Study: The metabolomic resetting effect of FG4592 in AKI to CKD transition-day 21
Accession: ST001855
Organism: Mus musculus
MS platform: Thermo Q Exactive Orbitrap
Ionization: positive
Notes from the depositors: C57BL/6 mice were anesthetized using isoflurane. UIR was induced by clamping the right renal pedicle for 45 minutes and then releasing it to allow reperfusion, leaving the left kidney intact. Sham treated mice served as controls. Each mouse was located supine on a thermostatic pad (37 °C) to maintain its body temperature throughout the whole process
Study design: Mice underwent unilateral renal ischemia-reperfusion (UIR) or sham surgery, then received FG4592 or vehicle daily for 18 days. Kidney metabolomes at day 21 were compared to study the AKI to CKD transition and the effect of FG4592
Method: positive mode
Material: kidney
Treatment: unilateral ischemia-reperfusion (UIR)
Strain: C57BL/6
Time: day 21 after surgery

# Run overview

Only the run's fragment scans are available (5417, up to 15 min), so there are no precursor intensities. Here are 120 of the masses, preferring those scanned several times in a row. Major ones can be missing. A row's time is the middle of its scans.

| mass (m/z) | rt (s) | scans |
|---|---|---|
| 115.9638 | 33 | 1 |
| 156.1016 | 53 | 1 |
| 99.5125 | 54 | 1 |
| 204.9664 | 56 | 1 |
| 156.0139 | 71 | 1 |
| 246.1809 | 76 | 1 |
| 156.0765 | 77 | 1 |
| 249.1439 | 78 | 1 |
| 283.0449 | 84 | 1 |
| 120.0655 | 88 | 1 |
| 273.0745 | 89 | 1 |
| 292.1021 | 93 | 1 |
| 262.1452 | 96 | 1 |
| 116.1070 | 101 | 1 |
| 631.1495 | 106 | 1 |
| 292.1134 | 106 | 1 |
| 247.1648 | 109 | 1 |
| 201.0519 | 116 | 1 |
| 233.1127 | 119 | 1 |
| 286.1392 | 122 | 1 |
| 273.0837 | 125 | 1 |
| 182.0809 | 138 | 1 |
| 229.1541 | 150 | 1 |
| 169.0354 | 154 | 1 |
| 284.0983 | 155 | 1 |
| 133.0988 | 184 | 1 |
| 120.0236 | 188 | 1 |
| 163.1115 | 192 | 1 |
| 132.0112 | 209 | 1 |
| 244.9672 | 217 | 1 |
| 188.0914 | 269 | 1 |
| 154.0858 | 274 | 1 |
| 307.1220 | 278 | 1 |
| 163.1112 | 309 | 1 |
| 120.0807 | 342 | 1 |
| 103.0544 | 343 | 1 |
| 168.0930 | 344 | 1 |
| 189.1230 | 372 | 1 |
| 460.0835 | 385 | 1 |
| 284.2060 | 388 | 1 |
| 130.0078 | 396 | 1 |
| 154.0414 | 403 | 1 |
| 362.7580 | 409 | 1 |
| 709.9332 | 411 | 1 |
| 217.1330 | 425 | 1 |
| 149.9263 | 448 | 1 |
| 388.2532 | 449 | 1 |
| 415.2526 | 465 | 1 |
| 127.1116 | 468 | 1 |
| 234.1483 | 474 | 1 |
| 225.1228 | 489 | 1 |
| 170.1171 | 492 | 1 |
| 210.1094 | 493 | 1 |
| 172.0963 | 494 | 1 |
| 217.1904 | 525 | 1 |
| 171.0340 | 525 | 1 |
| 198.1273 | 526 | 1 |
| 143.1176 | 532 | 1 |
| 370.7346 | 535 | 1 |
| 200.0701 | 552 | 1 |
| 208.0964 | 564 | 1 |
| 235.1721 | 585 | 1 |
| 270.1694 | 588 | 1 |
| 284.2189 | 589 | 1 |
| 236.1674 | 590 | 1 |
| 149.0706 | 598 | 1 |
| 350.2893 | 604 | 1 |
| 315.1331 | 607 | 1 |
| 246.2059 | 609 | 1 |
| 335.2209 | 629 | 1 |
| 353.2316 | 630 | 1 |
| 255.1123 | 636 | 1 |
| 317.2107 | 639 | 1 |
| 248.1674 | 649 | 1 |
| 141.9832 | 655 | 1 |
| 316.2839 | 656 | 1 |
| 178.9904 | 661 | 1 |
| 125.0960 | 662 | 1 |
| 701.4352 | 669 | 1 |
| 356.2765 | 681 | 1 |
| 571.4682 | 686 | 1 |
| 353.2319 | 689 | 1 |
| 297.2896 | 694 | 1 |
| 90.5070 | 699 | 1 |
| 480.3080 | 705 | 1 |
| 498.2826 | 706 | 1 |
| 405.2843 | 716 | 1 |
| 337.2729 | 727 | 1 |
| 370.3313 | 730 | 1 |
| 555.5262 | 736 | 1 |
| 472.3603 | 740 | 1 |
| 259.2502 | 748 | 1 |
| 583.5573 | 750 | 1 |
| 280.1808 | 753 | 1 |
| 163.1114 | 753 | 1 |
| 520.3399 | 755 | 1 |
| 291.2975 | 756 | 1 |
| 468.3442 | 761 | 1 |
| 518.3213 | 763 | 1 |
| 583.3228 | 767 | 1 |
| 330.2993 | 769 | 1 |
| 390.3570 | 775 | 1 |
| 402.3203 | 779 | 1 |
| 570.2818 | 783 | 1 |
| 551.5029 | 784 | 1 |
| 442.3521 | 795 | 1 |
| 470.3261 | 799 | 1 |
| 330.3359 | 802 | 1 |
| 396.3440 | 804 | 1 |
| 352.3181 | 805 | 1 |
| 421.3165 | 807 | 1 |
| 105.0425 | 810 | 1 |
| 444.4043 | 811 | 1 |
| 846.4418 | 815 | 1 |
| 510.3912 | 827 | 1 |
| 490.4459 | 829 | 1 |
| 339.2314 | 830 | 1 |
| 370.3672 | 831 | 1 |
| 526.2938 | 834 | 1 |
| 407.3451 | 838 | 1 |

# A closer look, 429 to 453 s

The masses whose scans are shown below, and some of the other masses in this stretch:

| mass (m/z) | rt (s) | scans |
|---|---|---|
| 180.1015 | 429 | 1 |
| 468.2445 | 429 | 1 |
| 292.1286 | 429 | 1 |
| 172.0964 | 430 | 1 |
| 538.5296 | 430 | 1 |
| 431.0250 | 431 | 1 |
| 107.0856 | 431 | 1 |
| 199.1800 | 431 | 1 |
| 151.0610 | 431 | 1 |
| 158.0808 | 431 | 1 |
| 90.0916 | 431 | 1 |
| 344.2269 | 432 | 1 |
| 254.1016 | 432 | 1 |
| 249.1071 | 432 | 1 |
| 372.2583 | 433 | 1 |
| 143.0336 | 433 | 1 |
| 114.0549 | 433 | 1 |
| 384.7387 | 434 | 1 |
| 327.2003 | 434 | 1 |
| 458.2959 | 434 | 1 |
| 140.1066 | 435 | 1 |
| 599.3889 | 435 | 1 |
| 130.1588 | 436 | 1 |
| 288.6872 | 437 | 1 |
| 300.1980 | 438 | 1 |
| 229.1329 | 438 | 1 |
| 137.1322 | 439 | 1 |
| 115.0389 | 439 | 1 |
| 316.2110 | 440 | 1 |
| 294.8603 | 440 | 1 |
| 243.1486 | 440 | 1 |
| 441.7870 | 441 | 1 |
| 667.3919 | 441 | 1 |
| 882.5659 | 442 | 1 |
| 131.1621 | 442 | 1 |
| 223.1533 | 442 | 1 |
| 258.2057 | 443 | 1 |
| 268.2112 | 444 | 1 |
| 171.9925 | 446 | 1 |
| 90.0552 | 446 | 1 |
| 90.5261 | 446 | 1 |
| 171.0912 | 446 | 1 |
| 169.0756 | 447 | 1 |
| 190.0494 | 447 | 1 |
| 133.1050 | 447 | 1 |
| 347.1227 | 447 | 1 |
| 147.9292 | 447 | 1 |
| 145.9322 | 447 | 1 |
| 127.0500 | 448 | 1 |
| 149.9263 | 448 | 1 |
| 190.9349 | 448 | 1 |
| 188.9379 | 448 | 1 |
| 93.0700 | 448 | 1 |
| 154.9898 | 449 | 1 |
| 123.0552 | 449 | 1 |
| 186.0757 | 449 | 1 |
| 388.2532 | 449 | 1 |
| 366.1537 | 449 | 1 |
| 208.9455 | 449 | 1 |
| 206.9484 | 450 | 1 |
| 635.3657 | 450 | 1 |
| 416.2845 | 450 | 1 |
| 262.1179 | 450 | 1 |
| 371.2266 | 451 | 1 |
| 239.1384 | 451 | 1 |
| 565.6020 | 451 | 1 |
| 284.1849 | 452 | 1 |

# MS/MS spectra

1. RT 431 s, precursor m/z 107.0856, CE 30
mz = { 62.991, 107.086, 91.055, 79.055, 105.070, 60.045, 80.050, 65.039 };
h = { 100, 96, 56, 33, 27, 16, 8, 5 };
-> Composition C8H11+; not identified further.

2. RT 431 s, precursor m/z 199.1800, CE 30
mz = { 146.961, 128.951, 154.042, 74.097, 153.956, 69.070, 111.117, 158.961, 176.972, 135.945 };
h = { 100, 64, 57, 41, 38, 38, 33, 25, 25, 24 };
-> Best ion formula, uncertain: C11H23N2O+. A better scan would help confirm this. Much of the strong signal is not assigned to this ion. The spectrum may be mixed.

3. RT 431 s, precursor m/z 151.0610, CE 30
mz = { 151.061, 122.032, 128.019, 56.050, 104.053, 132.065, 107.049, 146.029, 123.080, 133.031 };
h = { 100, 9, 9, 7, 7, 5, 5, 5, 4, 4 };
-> Best ion formula, uncertain: C6H7N4O+. The call may need more than this one scan.

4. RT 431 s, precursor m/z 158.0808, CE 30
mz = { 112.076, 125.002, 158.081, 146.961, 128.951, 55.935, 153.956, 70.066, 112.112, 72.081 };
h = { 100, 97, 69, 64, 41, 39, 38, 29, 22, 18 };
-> [M+H]+ of C7H11NO3, probably N-acetylproline, CC(=O)N1CCCC1C(=O)O. The spectrum may be mixed.

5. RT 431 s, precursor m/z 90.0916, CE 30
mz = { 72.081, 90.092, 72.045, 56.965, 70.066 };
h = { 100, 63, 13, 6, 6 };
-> [M+H]+ of C4H11NO, probably Dimethylethanolamine, CN(C)CCO. The spectrum may be mixed.
Assigned peaks: 90.092 C4H12NO+ (precursor); 72.081 C4H10N+ loss of H2O
Ranked candidates for C4H11NO [M+H]+: 76% Dimethylethanolamine, CN(C)CCO; 24% other

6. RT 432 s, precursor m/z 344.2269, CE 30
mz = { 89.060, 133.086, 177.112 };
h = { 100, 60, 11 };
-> Best structure, with high confidence: heptaethylene glycol, OCCOCCOCCOCCOCCOCCOCCO (C14H30O8, [M+NH4]+).
Assigned peaks: 177.112 C8H17O4+ from *CCOCCOCCOCCO; 133.086 C6H13O3+ from *CCOCCOCCO; 89.060 C4H9O2+ from *CCOCCO
Ranked candidates for C14H30O8 [M+NH4]+: 95% heptaethylene glycol, OCCOCCOCCOCCOCCOCCOCCO; 5% other

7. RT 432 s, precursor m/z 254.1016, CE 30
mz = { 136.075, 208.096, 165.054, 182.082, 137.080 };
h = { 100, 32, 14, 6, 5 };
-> [M+H]+ of C12H15NO5, probably N-Lactoyl-tyrosine (N-Lac-Tyr), CC(O)C(=O)NC(Cc1ccc(O)cc1)C(=O)O.
Assigned peaks: 208.096 C11H14NO3+ loss of CH2O2; 182.082 C9H12NO3+ from *NC(Cc1ccc(O)cc1)C(=O)O; 165.054 C9H9O3+ from *C(Cc1ccc(O)cc1)C(=O)O; 136.075 C8H10NO+ tyrosine immonium
Ranked candidates for C12H15NO5 [M+H]+: 90% N-Lactoyl-tyrosine (N-Lac-Tyr), CC(O)C(=O)NC(Cc1ccc(O)cc1)C(=O)O; 10% other

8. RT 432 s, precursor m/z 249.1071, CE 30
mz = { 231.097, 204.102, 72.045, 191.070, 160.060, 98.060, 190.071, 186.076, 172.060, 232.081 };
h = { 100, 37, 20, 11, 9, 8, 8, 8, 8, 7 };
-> C9H17N2O6+; most likely C9H16N2O6 as [M+H]+. No structure assigned.
Assigned peaks: 231.097 C9H15N2O5+ loss of H2O; 190.071 C7H12NO5+ loss of C2H5NO; 186.076 C8H12NO4+ loss of CH5NO2; 172.060 C7H10NO4+ loss of C2H7NO2; 160.060 C6H10NO4+ loss of C3H7NO2; 98.060 C5H8NO+; 72.045 C3H6NO+

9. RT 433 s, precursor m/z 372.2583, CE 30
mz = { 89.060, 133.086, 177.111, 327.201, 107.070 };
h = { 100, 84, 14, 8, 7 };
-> C16H38NO8+; most likely C16H34O8 as [M+NH4]+. No structure assigned.
Assigned peaks: 327.201 C14H31O8+ loss of C2H7N; 133.086 C6H13O3+; 107.070 C4H11O3+; 89.060 C4H9O2+

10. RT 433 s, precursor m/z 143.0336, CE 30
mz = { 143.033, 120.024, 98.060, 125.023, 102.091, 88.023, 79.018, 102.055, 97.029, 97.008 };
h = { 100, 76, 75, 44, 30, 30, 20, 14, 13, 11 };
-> Precursor loses H2O to 125.023. By mass alone: 125.023 C6H5O3+, 97.029 C5H5O2+, 79.018 C5H3O+. No confident formula. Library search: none. The spectrum may be mixed.

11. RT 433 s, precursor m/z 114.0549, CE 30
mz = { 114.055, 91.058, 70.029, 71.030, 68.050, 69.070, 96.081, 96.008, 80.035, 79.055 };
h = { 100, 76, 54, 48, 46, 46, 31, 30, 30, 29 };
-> C5H8NO2+; most likely C5H7NO2 as [M+H]+. No structure assigned. The spectrum may be mixed.

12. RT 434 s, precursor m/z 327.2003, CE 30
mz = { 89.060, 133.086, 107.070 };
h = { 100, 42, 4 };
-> Comes out with scan 6, and the two masses fit one molecule, C14H30O8, as [M+NH4]+ there and [M+H]+ here. Best structure, with high confidence: heptaethylene glycol, OCCOCCOCCOCCOCCOCCOCCO (C14H30O8, [M+H]+). Likely class: Organooxygen compounds.
Assigned peaks: 133.086 C6H13O3+ from *CCOCCOCCO; 107.070 C4H11O3+ from *OCCOCCO; 89.060 C4H9O2+ from *CCOCCO
Ranked candidates for C14H30O8 [M+H]+: 96% heptaethylene glycol, OCCOCCOCCOCCOCCOCCOCCO; 4% other

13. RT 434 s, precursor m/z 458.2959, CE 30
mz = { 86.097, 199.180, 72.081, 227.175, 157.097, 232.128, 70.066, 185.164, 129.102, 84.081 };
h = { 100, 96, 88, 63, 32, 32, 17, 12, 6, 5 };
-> Composition C21H40N5O6+; not identified further.
Assigned peaks: 199.180 C11H23N2O+; 185.164 C10H21N2O+; 157.097 C7H13N2O2+; 129.102 C6H13N2O+; 86.097 C5H12N+; 84.081 C5H10N+; 72.081 C4H10N+; 70.066 C4H8N+

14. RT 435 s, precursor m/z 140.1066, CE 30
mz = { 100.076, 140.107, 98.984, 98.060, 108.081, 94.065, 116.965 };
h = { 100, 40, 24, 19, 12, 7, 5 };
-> Composition C8H14NO+; not identified further.
Assigned peaks: 140.107 C8H14NO+ (precursor); 108.081 C7H10N+ loss of CH4O; 100.076 C5H10NO+ loss of C3H4; 98.060 C5H8NO+ loss of C3H6; 94.065 C6H8N+ loss of C2H6O

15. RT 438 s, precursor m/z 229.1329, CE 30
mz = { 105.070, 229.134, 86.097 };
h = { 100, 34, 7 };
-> Best ion formula, uncertain: C14H17N2O+.
Assigned peaks: 229.134 C14H17N2O+ (precursor); 105.070 C8H9+; 86.097 C5H12N+

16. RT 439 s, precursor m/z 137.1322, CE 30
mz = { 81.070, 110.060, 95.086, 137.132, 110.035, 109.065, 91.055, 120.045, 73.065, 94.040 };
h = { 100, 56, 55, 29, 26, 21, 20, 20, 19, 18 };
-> Composition C10H17+; not identified further. The spectrum may be mixed.

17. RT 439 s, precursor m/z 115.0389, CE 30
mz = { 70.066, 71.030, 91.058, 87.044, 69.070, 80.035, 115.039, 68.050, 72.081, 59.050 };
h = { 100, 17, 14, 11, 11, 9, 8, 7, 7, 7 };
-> By mass alone: 87.044 C4H7O2+, 59.050 C3H7O+. No confident formula. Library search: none. The spectrum may be mixed.

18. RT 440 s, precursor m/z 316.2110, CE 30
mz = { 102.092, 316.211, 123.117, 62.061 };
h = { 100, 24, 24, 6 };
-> Composition C16H30NO5+; not identified further.
Assigned peaks: 316.211 C16H30NO5+ (precursor); 123.117 C9H15+; 102.092 C5H12NO+; 62.061 C2H8NO+

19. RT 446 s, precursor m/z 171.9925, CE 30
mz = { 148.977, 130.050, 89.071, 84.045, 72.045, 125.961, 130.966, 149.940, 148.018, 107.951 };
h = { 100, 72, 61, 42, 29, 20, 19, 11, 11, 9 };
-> No confident formula. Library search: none.

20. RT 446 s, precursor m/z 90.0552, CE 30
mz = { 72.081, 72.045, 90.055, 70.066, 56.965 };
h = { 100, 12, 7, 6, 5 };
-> Composition C3H8NO2+; not identified further. Much of the strong signal is not assigned to this ion. The spectrum may be mixed.

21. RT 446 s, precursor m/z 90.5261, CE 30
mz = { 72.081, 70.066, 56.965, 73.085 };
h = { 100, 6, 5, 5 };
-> No confident formula. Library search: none. The spectrum may be mixed.

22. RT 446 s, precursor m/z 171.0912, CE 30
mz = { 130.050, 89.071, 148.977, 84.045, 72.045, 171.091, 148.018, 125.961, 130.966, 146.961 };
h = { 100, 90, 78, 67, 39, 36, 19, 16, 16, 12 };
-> Best ion formula, uncertain: C11H11N2+. The call may need more than this one scan. Much of the strong signal is not assigned to this ion. The spectrum may be mixed.

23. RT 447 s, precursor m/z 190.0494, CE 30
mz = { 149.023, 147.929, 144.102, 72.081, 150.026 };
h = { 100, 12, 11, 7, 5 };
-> Best ion formula, uncertain: C10H8NO3+. A better scan would help confirm this.
Assigned peaks: 149.023 C8H5O3+ loss of C2H3N

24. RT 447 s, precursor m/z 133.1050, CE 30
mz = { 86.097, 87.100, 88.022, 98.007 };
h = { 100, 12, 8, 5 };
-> C6H14NO2+; most likely C6H13NO2 as [M+H]+. No structure assigned. The selected precursor is its M+1 isotope peak. The spectrum may be mixed.

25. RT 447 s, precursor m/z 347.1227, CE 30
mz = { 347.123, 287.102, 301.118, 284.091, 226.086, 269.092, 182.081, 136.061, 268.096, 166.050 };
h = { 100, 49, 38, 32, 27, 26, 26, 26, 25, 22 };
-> C17H19N2O6+; most likely C17H18N2O6 as [M+H]+. No structure assigned.
Assigned peaks: 347.123 C17H19N2O6+ (precursor); 301.118 C16H17N2O4+ loss of CH2O2; 287.102 C15H15N2O4+ loss of C2H4O2; 269.092 C15H13N2O3+ loss of C2H6O3; 268.096 C16H14NO3+ loss of CH5NO3; 226.086 C14H12NO2+; 182.081 C9H12NO3+; 166.050 C8H8NO3+; 136.061 C4H10NO4+

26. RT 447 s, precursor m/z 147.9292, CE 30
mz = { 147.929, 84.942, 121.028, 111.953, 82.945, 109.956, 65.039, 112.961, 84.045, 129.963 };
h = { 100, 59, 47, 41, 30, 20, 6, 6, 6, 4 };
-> Best ion formula, uncertain: C2H3Cl3N+. The selected precursor is its M+2 isotope peak.

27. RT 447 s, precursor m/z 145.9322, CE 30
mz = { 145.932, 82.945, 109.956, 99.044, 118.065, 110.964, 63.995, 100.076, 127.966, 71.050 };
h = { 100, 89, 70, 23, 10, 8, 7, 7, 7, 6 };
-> C2H3Cl3N+; most likely C2H2Cl3N as [M+H]+. No structure assigned.
Assigned peaks: 145.932 C2H3Cl3N+ (precursor); 109.956 C2H2Cl2N+ loss of HCl; 82.945 CHCl2+ loss of CH2ClN; 63.995 CH3ClN+ loss of CCl2
Ranked candidates for C2H2Cl3N [M+H]+: 49% 2,2-dichloroethanimidoyl chloride, N=C(Cl)C(Cl)Cl; 10% N-(dichloromethyl)methanimidoyl chloride, ClC=NC(Cl)Cl; 5% 2,2,2-trichloroethanimine, N=CC(Cl)(Cl)Cl; 36% other

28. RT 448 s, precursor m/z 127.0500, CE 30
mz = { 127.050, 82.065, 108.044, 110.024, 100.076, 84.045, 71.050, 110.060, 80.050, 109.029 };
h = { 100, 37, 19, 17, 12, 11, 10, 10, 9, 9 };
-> C5H7N2O2+; most likely C5H6N2O2 as [M+H]+. No structure assigned. The spectrum may be mixed.

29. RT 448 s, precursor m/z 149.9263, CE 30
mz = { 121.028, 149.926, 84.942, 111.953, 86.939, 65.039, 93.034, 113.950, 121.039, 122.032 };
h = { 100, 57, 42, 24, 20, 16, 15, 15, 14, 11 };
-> No confident formula. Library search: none. The spectrum may be mixed.

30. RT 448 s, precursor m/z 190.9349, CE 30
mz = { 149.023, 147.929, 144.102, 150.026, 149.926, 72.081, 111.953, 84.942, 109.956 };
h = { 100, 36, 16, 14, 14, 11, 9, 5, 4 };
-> Precursor loses HNCO to 147.929. No confident formula. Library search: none. The spectrum may be mixed.

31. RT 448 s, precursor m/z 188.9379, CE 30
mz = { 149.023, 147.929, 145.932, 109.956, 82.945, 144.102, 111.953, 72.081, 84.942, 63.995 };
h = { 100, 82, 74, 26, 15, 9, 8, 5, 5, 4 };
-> Likely inorganic or metal-containing ion. A better scan would help confirm this.

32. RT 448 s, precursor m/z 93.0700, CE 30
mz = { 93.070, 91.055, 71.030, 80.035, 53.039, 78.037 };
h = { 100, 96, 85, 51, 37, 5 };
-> Best ion formula, uncertain: C7H9+. The call may need more than this one scan.

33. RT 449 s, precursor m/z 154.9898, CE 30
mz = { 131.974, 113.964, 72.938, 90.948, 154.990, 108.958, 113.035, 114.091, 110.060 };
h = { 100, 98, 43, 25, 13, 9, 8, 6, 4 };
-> Likely inorganic or metal-containing ion.

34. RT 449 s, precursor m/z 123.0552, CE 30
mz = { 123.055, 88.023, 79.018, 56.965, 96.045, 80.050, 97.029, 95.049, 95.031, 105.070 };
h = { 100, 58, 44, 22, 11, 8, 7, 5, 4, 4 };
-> C6H7N2O+; most likely C6H6N2O as [M+H]+. No structure assigned.

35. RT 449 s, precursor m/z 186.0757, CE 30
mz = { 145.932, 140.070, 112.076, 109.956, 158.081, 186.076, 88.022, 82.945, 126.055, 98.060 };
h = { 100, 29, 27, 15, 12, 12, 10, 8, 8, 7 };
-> Best ion formula, uncertain: C8H12NO4+. Much of the strong signal is not assigned to this ion.

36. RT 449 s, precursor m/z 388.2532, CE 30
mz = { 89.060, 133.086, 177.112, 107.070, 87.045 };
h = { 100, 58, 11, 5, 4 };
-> Best structure, with high confidence: Octaethylene glycol, OCCOCCOCCOCCOCCOCCOCCOCCO (C16H34O9, [M+NH4]+).
Assigned peaks: 177.112 C8H17O4+ from *CCOCCOCCOCCO; 133.086 C6H13O3+ from *CCOCCOCCO; 107.070 C4H11O3+ from *OCCOCCO; 89.060 C4H9O2+ from *CCOCCO; 87.045 C4H7O2+
Ranked candidates for C16H34O9 [M+NH4]+: 91% Octaethylene glycol, OCCOCCOCCOCCOCCOCCOCCOCCO; 9% other

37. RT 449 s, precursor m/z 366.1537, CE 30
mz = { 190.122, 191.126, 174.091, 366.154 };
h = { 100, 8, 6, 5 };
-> C18H24NO7+; most likely C18H23NO7 as [M+H]+. No structure assigned.
Assigned peaks: 366.154 C18H24NO7+ (precursor); 190.122 C12H16NO+; 174.091 C11H12NO+

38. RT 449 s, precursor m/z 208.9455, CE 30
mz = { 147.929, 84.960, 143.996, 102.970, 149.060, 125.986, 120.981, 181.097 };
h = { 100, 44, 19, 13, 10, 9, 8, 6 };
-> Likely inorganic or metal-containing ion.

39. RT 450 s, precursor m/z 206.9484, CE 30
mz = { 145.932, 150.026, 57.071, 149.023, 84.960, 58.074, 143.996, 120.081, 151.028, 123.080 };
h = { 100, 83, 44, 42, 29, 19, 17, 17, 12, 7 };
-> No confident formula. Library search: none.

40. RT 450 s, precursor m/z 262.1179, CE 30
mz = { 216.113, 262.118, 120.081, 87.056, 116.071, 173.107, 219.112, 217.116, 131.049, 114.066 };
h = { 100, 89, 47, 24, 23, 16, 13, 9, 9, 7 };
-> C13H16N3O3+; most likely C13H15N3O3 as [M+H]+. No structure assigned. Likely class: Carboxylic acids and derivatives.
Assigned peaks: 262.118 C13H16N3O3+ (precursor); 216.113 C12H14N3O+ loss of CH2O2; 173.107 C11H13N2+ loss of C2H3NO3; 131.049 C9H7O+; 120.081 C8H10N+; 116.071 C5H10NO2+; 114.066 C4H8N3O+; 87.056 C3H7N2O+

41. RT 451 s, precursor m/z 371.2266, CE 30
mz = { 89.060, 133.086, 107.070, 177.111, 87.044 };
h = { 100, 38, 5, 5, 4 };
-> Elutes with scan 36, and the two masses fit one molecule, C16H34O9, as [M+NH4]+ there and [M+H]+ here. Best structure, with high confidence: Octaethylene glycol, OCCOCCOCCOCCOCCOCCOCCOCCO (C16H34O9, [M+H]+).
Assigned peaks: 133.086 C6H13O3+ from *CCOCCOCCO; 107.070 C4H11O3+ from *OCCOCCO; 89.060 C4H9O2+ from *CCOCCO; 87.044 C4H7O2+
Ranked candidates for C16H34O9 [M+H]+: 92% Octaethylene glycol, OCCOCCOCCOCCOCCOCCOCCOCCO; 8% other

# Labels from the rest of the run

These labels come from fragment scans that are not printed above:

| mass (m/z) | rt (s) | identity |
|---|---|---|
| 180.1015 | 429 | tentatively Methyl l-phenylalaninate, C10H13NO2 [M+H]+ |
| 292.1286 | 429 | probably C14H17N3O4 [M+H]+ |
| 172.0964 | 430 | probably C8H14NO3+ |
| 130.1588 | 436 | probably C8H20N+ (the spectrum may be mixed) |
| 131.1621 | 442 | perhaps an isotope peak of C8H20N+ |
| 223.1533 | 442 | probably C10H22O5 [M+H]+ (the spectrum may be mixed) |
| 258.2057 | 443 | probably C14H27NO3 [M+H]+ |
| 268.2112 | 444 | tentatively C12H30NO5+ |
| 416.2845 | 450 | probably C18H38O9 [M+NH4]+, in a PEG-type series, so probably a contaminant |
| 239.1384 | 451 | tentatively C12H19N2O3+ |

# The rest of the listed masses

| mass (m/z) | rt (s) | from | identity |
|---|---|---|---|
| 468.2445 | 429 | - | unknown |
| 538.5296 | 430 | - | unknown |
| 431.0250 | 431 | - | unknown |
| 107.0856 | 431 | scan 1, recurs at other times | probably C8H11+ (perhaps background, or a peak's tail) |
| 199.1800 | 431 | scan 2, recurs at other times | tentatively C11H23N2O+ (the spectrum may be mixed) (perhaps background, or a peak's tail) |
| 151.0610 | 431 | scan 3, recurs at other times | tentatively C6H7N4O+ (perhaps background, or a peak's tail) |
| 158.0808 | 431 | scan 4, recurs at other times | likely N-acetylproline, C7H11NO3 [M+H]+ (the spectrum may be mixed) (perhaps background, or a peak's tail) |
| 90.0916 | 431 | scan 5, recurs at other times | likely Dimethylethanolamine, C4H11NO [M+H]+ (the spectrum may be mixed) (perhaps background, or a peak's tail) |
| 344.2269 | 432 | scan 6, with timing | probably [M+NH4]+ of the molecule that gives 327.2003 (heptaethylene glycol), usually a lab contaminant |
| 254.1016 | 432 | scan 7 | likely N-Lactoyl-tyrosine (N-Lac-Tyr), C12H15NO5 [M+H]+ |
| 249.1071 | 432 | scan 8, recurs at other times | probably C9H16N2O6 [M+H]+ (perhaps background, or a peak's tail) |
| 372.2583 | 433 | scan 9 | probably C16H34O8 [M+NH4]+, in a PEG-type series, so probably a contaminant |
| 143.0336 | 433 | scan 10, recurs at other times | unknown (perhaps background, or a peak's tail) |
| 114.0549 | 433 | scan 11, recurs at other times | probably C5H7NO2 [M+H]+ (the spectrum may be mixed) (perhaps background, or a peak's tail) |
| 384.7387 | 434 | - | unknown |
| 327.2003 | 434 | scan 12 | heptaethylene glycol, C14H30O8 [M+H]+, usually a lab contaminant |
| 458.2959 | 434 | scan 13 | C21H40N5O6+ |
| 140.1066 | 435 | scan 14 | C8H14NO+ |
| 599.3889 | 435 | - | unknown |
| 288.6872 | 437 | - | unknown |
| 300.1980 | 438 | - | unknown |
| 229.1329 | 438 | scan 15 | tentatively C14H17N2O+ |
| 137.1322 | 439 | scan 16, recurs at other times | probably C10H17+ (the spectrum may be mixed) (perhaps background, or a peak's tail) |
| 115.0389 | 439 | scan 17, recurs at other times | unknown (perhaps background, or a peak's tail) |
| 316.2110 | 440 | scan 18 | C16H30NO5+ |
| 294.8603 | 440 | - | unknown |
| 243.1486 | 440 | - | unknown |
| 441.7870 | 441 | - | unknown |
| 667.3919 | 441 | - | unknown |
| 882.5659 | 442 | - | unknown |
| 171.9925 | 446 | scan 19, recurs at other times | unknown (perhaps background, or a peak's tail) |
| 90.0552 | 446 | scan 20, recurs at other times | probably C3H8NO2+ (the spectrum may be mixed) (perhaps background, or a peak's tail) |
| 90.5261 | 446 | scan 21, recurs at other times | unknown (perhaps background, or a peak's tail) |
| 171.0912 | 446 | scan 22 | tentatively C11H11N2+ (the spectrum may be mixed) |
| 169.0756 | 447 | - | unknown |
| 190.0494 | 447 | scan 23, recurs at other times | tentatively C10H8NO3+ (perhaps background, or a peak's tail) |
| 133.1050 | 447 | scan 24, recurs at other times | perhaps an isotope peak of C6H14NO2+ (perhaps background, or a peak's tail) |
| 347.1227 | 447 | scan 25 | probably C17H18N2O6 [M+H]+ |
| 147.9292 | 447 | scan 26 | perhaps an isotope peak of C2H3Cl3N+ |
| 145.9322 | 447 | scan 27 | probably C2H2Cl3N [M+H]+ |
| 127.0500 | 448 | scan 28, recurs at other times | probably C5H6N2O2 [M+H]+ (the spectrum may be mixed) (perhaps background, or a peak's tail) |
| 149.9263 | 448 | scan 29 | unknown |
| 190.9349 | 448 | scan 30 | unknown |
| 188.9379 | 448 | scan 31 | probably an inorganic or metal-containing ion |
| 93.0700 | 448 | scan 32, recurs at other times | tentatively C7H9+ (perhaps background, or a peak's tail) |
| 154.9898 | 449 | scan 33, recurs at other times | probably an inorganic or metal-containing ion (perhaps background, or a peak's tail) |
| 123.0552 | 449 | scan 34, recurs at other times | probably C6H6N2O [M+H]+ (perhaps background, or a peak's tail) |
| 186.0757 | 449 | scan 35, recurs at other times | tentatively C8H12NO4+ (the spectrum may be mixed) (perhaps background, or a peak's tail) |
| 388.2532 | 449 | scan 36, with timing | probably [M+NH4]+ of the molecule that gives 371.2266 (Octaethylene glycol), usually a lab contaminant |
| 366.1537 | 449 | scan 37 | probably C18H23NO7 [M+H]+ |
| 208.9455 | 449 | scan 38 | probably an inorganic or metal-containing ion |
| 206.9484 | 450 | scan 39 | unknown |
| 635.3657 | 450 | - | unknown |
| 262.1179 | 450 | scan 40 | probably C13H15N3O3 [M+H]+ |
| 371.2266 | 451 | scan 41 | Octaethylene glycol, C16H34O9 [M+H]+, usually a lab contaminant |
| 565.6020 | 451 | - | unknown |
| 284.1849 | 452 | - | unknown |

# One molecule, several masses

- At 434 s, 2 masses probably come from one molecule, heptaethylene glycol (C14H30O8), usually a lab contaminant: 327.2003 [M+H]+ and 344.2269 [M+NH4]+.
- At 451 s, 2 masses probably come from one molecule, Octaethylene glycol (C16H34O9), usually a lab contaminant: 371.2266 [M+H]+ and 388.2532 [M+NH4]+.